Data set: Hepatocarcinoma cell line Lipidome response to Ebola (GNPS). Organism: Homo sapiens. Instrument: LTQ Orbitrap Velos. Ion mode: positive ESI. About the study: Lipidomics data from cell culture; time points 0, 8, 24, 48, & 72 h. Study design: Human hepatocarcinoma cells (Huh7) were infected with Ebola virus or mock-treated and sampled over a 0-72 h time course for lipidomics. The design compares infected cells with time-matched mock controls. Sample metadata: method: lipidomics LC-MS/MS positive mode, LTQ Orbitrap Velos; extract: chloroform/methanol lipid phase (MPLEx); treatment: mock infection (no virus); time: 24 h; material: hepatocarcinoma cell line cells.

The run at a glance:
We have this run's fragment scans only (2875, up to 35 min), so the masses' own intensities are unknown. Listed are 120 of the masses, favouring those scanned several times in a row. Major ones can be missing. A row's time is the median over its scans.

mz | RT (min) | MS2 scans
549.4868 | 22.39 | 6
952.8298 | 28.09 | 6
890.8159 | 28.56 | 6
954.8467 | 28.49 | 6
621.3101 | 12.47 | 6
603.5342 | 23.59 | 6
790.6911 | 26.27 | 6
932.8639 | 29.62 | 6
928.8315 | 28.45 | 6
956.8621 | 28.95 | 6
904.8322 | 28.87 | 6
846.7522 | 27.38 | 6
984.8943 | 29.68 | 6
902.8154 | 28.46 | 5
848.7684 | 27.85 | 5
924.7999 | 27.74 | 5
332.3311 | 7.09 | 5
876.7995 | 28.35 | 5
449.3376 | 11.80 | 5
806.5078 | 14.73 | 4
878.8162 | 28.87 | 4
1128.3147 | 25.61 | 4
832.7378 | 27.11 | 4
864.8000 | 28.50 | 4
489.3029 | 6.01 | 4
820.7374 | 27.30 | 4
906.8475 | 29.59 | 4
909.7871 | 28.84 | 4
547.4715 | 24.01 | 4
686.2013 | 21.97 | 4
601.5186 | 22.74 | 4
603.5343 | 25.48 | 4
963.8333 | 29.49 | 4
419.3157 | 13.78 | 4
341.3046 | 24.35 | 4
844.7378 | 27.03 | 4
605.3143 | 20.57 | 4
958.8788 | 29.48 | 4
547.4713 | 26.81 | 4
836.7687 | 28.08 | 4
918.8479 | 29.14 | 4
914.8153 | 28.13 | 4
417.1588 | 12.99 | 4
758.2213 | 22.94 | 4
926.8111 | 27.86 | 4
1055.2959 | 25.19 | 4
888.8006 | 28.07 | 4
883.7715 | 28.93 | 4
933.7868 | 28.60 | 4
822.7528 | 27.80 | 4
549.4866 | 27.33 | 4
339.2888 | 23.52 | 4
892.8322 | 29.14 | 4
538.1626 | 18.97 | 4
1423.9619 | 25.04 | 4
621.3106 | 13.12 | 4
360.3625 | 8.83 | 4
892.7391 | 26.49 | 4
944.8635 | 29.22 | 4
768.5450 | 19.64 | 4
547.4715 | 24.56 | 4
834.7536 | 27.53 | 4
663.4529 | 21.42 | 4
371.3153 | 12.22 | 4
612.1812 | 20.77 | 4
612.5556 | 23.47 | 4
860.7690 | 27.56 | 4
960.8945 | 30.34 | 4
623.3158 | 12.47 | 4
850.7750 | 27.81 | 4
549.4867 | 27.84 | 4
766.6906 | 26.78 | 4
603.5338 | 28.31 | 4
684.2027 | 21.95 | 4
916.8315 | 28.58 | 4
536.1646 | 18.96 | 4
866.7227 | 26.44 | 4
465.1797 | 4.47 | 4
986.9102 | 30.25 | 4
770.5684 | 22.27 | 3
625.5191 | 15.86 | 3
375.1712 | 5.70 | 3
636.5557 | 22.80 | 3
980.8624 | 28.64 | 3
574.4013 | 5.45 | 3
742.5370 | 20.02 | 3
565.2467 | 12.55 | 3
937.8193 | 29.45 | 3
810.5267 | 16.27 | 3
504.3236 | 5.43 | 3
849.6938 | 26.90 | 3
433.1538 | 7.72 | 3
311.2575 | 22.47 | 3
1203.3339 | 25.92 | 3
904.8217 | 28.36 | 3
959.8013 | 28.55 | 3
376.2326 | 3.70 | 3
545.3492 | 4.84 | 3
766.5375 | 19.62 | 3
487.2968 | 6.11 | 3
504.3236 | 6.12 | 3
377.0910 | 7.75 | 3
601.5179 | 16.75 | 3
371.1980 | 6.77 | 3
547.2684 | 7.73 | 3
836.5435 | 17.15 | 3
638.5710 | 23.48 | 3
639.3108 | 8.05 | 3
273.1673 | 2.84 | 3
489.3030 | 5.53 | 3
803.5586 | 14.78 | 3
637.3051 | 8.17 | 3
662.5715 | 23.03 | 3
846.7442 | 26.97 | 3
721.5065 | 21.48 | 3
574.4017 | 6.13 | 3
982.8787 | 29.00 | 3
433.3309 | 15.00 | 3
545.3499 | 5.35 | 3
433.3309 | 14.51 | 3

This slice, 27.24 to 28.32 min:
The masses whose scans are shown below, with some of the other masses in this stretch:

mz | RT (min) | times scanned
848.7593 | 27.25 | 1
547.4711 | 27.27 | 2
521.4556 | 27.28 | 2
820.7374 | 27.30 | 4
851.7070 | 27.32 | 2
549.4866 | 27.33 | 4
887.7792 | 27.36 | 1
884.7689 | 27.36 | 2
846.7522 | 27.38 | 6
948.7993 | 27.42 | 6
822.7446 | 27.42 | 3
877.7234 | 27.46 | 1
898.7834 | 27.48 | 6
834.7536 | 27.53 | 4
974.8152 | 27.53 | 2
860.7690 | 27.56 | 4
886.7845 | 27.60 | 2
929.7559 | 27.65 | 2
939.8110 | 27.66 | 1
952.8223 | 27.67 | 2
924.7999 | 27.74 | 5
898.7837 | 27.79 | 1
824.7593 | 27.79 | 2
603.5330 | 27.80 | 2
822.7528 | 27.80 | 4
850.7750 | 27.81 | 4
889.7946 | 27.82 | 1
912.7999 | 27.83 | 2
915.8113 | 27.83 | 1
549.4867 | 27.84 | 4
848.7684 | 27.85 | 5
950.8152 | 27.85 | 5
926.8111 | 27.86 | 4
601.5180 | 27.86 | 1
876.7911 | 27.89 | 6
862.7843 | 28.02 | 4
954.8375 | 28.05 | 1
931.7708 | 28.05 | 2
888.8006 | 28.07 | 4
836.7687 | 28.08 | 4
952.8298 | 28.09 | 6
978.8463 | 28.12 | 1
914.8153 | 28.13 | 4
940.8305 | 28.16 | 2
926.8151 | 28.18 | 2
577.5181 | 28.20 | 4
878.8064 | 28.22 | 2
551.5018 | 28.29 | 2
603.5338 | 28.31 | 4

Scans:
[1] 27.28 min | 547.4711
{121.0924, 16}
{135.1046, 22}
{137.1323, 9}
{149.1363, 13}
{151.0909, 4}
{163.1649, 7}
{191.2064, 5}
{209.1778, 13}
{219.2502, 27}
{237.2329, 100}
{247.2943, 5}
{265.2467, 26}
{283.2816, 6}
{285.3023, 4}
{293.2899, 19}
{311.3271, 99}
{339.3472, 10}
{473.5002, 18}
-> The ion is C35H63O4+. This scan alone may not settle the call. Some main peaks are unassigned, so the spectrum may be mixed.

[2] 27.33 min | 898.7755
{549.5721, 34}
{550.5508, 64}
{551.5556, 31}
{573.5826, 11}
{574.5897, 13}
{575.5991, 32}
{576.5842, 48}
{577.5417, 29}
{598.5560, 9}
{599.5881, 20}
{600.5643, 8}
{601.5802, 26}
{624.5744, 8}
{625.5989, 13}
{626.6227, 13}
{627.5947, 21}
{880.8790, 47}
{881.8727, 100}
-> Tentative composition C57H102NO6+. What was isolated is the M+2 isotope of that ion.

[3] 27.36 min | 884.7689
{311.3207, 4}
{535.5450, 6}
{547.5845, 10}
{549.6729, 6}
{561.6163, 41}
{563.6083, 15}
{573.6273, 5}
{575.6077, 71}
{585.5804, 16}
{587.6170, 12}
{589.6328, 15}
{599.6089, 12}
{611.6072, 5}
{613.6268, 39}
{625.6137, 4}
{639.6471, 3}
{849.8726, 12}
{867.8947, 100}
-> Tentative composition C56H102NO6+.

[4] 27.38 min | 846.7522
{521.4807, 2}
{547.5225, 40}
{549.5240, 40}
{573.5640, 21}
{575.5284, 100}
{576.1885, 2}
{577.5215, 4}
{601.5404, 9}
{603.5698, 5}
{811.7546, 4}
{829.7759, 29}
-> Tentative composition C53H100NO6+.
Assigned peaks: 549.5240 = C36H69O3+; 575.5284 = C37H69NO3+•; 601.5404 = C36H73O6+; 603.5698 = C40H75O3+

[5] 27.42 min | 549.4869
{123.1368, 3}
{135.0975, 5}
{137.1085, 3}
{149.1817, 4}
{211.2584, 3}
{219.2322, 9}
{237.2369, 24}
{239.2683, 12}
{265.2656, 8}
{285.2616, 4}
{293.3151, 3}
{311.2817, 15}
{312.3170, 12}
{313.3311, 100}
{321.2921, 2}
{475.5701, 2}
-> The ion is C35H65O4+. This scan alone may not settle the call.

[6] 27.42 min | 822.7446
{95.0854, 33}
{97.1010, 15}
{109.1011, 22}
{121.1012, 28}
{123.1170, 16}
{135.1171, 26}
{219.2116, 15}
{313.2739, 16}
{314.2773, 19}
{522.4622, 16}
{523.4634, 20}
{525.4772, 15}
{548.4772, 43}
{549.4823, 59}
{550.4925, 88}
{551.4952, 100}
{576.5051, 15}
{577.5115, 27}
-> Tentative composition C51H98NO6+. What was isolated is the M+2 isotope of that ion.

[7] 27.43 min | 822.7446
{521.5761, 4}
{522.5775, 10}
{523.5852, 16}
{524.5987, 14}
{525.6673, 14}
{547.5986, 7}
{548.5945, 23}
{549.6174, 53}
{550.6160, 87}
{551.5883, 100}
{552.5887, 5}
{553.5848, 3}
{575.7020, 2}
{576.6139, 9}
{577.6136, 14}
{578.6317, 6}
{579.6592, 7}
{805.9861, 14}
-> Tentative composition C51H98NO6+. What was isolated is the M+2 isotope of that ion.

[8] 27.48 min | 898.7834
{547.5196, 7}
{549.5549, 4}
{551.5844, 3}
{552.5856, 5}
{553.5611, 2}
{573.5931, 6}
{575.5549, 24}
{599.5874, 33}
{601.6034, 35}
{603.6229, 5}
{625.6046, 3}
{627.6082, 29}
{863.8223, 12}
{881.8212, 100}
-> Tentative composition C57H104NO6+. This scan alone may not settle the call.

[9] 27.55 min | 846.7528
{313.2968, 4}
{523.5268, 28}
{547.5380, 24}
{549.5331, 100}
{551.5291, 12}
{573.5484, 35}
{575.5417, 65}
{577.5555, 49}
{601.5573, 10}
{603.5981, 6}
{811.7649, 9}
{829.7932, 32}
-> The ion is C53H100NO6+. This scan alone may not settle the call.

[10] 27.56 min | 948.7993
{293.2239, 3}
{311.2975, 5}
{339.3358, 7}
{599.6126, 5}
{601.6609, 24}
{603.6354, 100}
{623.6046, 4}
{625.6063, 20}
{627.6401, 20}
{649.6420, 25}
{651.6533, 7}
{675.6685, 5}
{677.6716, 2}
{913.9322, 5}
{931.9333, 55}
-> Tentative composition C61H106NO6+. This scan alone may not settle the call.

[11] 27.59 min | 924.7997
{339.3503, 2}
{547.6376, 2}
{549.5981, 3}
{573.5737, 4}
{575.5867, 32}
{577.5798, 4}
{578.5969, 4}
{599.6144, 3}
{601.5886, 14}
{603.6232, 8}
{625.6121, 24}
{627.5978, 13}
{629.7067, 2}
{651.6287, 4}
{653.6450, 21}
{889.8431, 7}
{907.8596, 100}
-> The ion is C59H106NO6+. This scan alone may not settle the call.

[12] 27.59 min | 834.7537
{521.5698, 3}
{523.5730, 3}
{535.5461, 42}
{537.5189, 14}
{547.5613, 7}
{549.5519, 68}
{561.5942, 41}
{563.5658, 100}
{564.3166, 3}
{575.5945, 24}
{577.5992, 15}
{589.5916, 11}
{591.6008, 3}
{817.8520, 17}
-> The ion is C52H100NO6+. This scan alone may not settle the call.

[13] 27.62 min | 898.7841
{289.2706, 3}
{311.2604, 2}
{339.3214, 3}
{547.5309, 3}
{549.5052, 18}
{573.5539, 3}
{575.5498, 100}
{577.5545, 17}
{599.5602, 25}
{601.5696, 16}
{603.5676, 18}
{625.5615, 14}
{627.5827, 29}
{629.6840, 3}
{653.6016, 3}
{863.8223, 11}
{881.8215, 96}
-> Tentative composition C57H104NO6+.

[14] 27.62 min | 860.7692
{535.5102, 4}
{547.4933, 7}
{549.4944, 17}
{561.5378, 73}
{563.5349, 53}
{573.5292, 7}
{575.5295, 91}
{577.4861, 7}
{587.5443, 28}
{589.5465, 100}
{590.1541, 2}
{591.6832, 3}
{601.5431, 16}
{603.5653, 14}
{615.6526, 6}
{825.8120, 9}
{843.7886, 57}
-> Tentative composition C54H102NO6+. This scan alone may not settle the call.

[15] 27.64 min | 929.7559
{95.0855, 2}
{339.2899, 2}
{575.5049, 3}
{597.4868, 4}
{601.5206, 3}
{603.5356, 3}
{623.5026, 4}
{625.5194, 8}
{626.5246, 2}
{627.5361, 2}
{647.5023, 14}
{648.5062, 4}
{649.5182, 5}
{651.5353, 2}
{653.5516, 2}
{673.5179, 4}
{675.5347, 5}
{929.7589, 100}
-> C59H102NaO6+; most likely C59H102O6 as [M+Na]+. No structure assigned.
Assigned peaks: 95.0855 = C7H11+; 339.2899 = C21H39O3+; 575.5049 = C37H67O4+; 601.5206 = C39H69O4+; 603.5356 = C39H71O4+; 627.5361 = C41H71O4+; 653.5516 = C43H73O4+; 673.5179 = C43H70NaO4+; 929.7589 = precursor

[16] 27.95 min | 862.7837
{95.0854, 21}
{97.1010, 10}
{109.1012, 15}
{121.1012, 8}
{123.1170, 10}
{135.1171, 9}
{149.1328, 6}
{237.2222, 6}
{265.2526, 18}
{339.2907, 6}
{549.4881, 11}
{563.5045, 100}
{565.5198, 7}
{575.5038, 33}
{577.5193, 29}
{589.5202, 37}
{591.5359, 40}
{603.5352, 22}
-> [M+NH4]+ of TG 51:2, C54H100O6 (rule-based lipid annotation). Only the total of carbons and double bonds is known.
Assigned peaks: 95.0854 = C7H11+; 97.1010 = C7H13+; 109.1012 = C8H13+; 121.1012 = C9H13+; 123.1170 = C9H15+; 135.1171 = C10H15+; 149.1328 = C11H17+; 237.2222 = C16H29O+; 265.2526 = C18H33O+; 339.2907 = C21H39O3+; 549.4881 = C35H65O4+; 563.5045 = C36H67O4+; 565.5198 = C36H69O4+; 575.5038 = C37H67O4+; 577.5193 = C37H69O4+; 589.5202 = C38H69O4+; 591.5359 = C38H71O4+; 603.5352 = C39H71O4+

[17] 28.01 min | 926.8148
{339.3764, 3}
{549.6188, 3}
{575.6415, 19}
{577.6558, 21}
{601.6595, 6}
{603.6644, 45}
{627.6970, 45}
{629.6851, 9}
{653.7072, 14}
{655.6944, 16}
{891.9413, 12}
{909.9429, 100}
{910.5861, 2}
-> Tentative composition C59H108NO6+. This scan alone may not settle the call.

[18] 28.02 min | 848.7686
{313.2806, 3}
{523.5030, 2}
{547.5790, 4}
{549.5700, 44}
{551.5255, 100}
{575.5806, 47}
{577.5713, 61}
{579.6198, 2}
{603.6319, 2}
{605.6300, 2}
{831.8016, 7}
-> Tentative composition C53H102NO6+.

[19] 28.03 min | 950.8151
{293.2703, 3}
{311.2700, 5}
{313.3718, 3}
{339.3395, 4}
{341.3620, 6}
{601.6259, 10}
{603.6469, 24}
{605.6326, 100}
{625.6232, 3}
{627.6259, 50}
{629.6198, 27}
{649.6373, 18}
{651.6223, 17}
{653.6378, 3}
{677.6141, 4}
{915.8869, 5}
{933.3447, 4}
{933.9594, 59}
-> Tentative composition C61H108NO6+.

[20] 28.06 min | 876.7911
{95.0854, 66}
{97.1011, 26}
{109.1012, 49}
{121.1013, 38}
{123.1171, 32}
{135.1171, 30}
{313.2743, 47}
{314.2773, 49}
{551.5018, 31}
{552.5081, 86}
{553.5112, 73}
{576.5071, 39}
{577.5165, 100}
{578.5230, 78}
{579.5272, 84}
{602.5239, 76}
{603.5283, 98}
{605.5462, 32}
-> Tentative composition C55H104NO6+. What was isolated is the M+2 isotope of that ion.

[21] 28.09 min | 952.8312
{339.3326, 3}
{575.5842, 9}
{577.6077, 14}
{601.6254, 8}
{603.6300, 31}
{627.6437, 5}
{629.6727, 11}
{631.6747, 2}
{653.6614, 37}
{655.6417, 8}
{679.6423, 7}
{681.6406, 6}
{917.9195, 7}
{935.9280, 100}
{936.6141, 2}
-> Tentative composition C61H110NO6+. This scan alone may not settle the call. Some main peaks are unassigned, so the spectrum may be mixed.

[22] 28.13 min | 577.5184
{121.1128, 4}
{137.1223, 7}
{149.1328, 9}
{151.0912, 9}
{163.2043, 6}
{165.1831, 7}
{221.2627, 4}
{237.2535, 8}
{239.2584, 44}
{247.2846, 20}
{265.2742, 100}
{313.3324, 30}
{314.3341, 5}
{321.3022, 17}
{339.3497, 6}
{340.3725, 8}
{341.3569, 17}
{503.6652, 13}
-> Tentative composition C37H69O4+.

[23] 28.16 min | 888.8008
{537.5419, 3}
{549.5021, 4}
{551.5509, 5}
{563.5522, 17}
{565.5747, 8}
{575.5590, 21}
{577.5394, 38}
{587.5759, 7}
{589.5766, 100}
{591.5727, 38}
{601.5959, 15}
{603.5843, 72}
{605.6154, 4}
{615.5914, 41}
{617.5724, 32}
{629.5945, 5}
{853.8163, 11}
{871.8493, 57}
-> Tentative composition C56H106NO6+.

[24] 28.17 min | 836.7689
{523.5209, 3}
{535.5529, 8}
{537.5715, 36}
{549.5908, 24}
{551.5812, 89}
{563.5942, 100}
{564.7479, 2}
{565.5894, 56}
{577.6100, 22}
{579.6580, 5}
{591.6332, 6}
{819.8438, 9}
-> The ion is C52H102NO6+. This scan alone may not settle the call.

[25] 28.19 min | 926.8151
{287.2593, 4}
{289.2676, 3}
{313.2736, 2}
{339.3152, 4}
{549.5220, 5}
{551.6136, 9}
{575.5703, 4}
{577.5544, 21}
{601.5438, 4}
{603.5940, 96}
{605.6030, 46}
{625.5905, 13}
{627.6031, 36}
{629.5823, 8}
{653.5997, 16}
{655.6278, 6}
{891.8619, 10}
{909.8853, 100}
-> Tentative composition C59H108NO6+.
Assigned peaks: 551.6136 = C38H79O+; 577.5544 = C38H73O3+; 605.6030 = C44H77+; 625.5905 = C43H77O2+

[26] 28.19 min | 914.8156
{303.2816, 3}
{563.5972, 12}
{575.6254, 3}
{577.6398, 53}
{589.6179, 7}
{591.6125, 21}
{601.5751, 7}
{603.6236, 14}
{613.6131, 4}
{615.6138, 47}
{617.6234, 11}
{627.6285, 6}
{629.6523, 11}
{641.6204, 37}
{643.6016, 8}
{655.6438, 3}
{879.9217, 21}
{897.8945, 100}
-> Tentative composition C58H108NO6+.

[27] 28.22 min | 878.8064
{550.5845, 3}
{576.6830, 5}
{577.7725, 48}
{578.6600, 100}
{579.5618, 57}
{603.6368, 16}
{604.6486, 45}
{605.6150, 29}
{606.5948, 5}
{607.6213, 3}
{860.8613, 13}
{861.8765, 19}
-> Tentative composition C55H106NO6+. What was isolated is the M+2 isotope of that ion.

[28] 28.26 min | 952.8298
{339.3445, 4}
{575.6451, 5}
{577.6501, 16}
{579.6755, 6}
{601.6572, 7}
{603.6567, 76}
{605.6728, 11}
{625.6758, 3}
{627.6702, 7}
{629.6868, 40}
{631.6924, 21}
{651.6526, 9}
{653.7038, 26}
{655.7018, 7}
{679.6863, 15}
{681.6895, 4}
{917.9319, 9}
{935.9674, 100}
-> Tentative composition C61H110NO6+.

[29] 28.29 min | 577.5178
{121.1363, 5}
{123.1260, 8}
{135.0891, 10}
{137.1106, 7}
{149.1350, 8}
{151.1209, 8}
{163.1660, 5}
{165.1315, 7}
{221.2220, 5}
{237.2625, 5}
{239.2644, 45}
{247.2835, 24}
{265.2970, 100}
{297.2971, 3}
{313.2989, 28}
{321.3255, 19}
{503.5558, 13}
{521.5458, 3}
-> Tentative composition C37H69O4+. This scan alone may not settle the call.

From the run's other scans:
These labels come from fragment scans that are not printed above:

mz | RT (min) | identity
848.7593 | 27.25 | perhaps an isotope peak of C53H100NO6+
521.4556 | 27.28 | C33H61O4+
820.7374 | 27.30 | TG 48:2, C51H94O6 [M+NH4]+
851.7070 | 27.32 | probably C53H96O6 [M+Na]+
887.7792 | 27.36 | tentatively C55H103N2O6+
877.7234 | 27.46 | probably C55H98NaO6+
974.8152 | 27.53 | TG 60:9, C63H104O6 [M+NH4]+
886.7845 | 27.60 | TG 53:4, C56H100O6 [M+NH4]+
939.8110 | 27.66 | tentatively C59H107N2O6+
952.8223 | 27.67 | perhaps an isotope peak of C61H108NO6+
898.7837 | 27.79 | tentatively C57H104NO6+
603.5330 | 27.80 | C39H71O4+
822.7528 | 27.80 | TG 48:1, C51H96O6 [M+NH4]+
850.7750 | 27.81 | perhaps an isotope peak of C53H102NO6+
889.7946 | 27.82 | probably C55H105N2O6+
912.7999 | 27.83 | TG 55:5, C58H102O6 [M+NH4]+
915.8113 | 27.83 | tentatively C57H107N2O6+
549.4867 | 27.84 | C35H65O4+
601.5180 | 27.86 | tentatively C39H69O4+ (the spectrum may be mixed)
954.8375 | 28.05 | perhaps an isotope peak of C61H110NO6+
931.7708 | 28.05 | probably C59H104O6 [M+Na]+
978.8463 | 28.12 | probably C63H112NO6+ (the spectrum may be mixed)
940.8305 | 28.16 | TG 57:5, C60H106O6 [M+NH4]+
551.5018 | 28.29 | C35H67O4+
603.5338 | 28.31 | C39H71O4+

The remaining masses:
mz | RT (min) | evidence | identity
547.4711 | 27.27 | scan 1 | probably C35H63O4+ (the spectrum may be mixed)
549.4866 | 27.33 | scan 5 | probably C35H65O4+
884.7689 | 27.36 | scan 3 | tentatively C56H102NO6+
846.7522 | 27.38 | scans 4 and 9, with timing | probably [M+NH4]+ of the molecule that gives 851.7070 (C53H96O6)
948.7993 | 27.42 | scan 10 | tentatively C61H106NO6+
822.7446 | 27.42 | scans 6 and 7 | perhaps an isotope peak of C51H98NO6+
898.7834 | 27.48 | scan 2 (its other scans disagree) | perhaps an isotope peak of C57H102NO6+
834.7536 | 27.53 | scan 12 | probably C52H100NO6+
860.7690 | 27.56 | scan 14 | tentatively C54H102NO6+
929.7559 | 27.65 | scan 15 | probably C59H102O6 [M+Na]+
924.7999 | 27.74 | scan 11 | probably C59H106NO6+
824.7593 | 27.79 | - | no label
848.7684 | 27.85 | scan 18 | tentatively C53H102NO6+
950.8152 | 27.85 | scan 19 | tentatively C61H108NO6+
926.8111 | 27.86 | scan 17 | tentatively C59H108NO6+
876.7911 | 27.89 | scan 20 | perhaps an isotope peak of C55H104NO6+
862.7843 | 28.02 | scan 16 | TG 51:2, C54H100O6 [M+NH4]+
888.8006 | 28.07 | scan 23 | tentatively C56H106NO6+
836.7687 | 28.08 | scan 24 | probably C52H102NO6+
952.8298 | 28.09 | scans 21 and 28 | tentatively C61H110NO6+ (the spectrum may be mixed)
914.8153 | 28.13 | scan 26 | tentatively C58H108NO6+
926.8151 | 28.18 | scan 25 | tentatively C59H108NO6+
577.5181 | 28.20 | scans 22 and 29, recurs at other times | tentatively C37H69O4+ (perhaps background, or a peak's tail)
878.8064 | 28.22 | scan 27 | perhaps an isotope peak of C55H106NO6+

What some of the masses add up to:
- At 27.32 min, 2 masses probably come from one molecule, C53H96O6: 851.7070 [M+Na]+ and 846.7522 [M+NH4]+.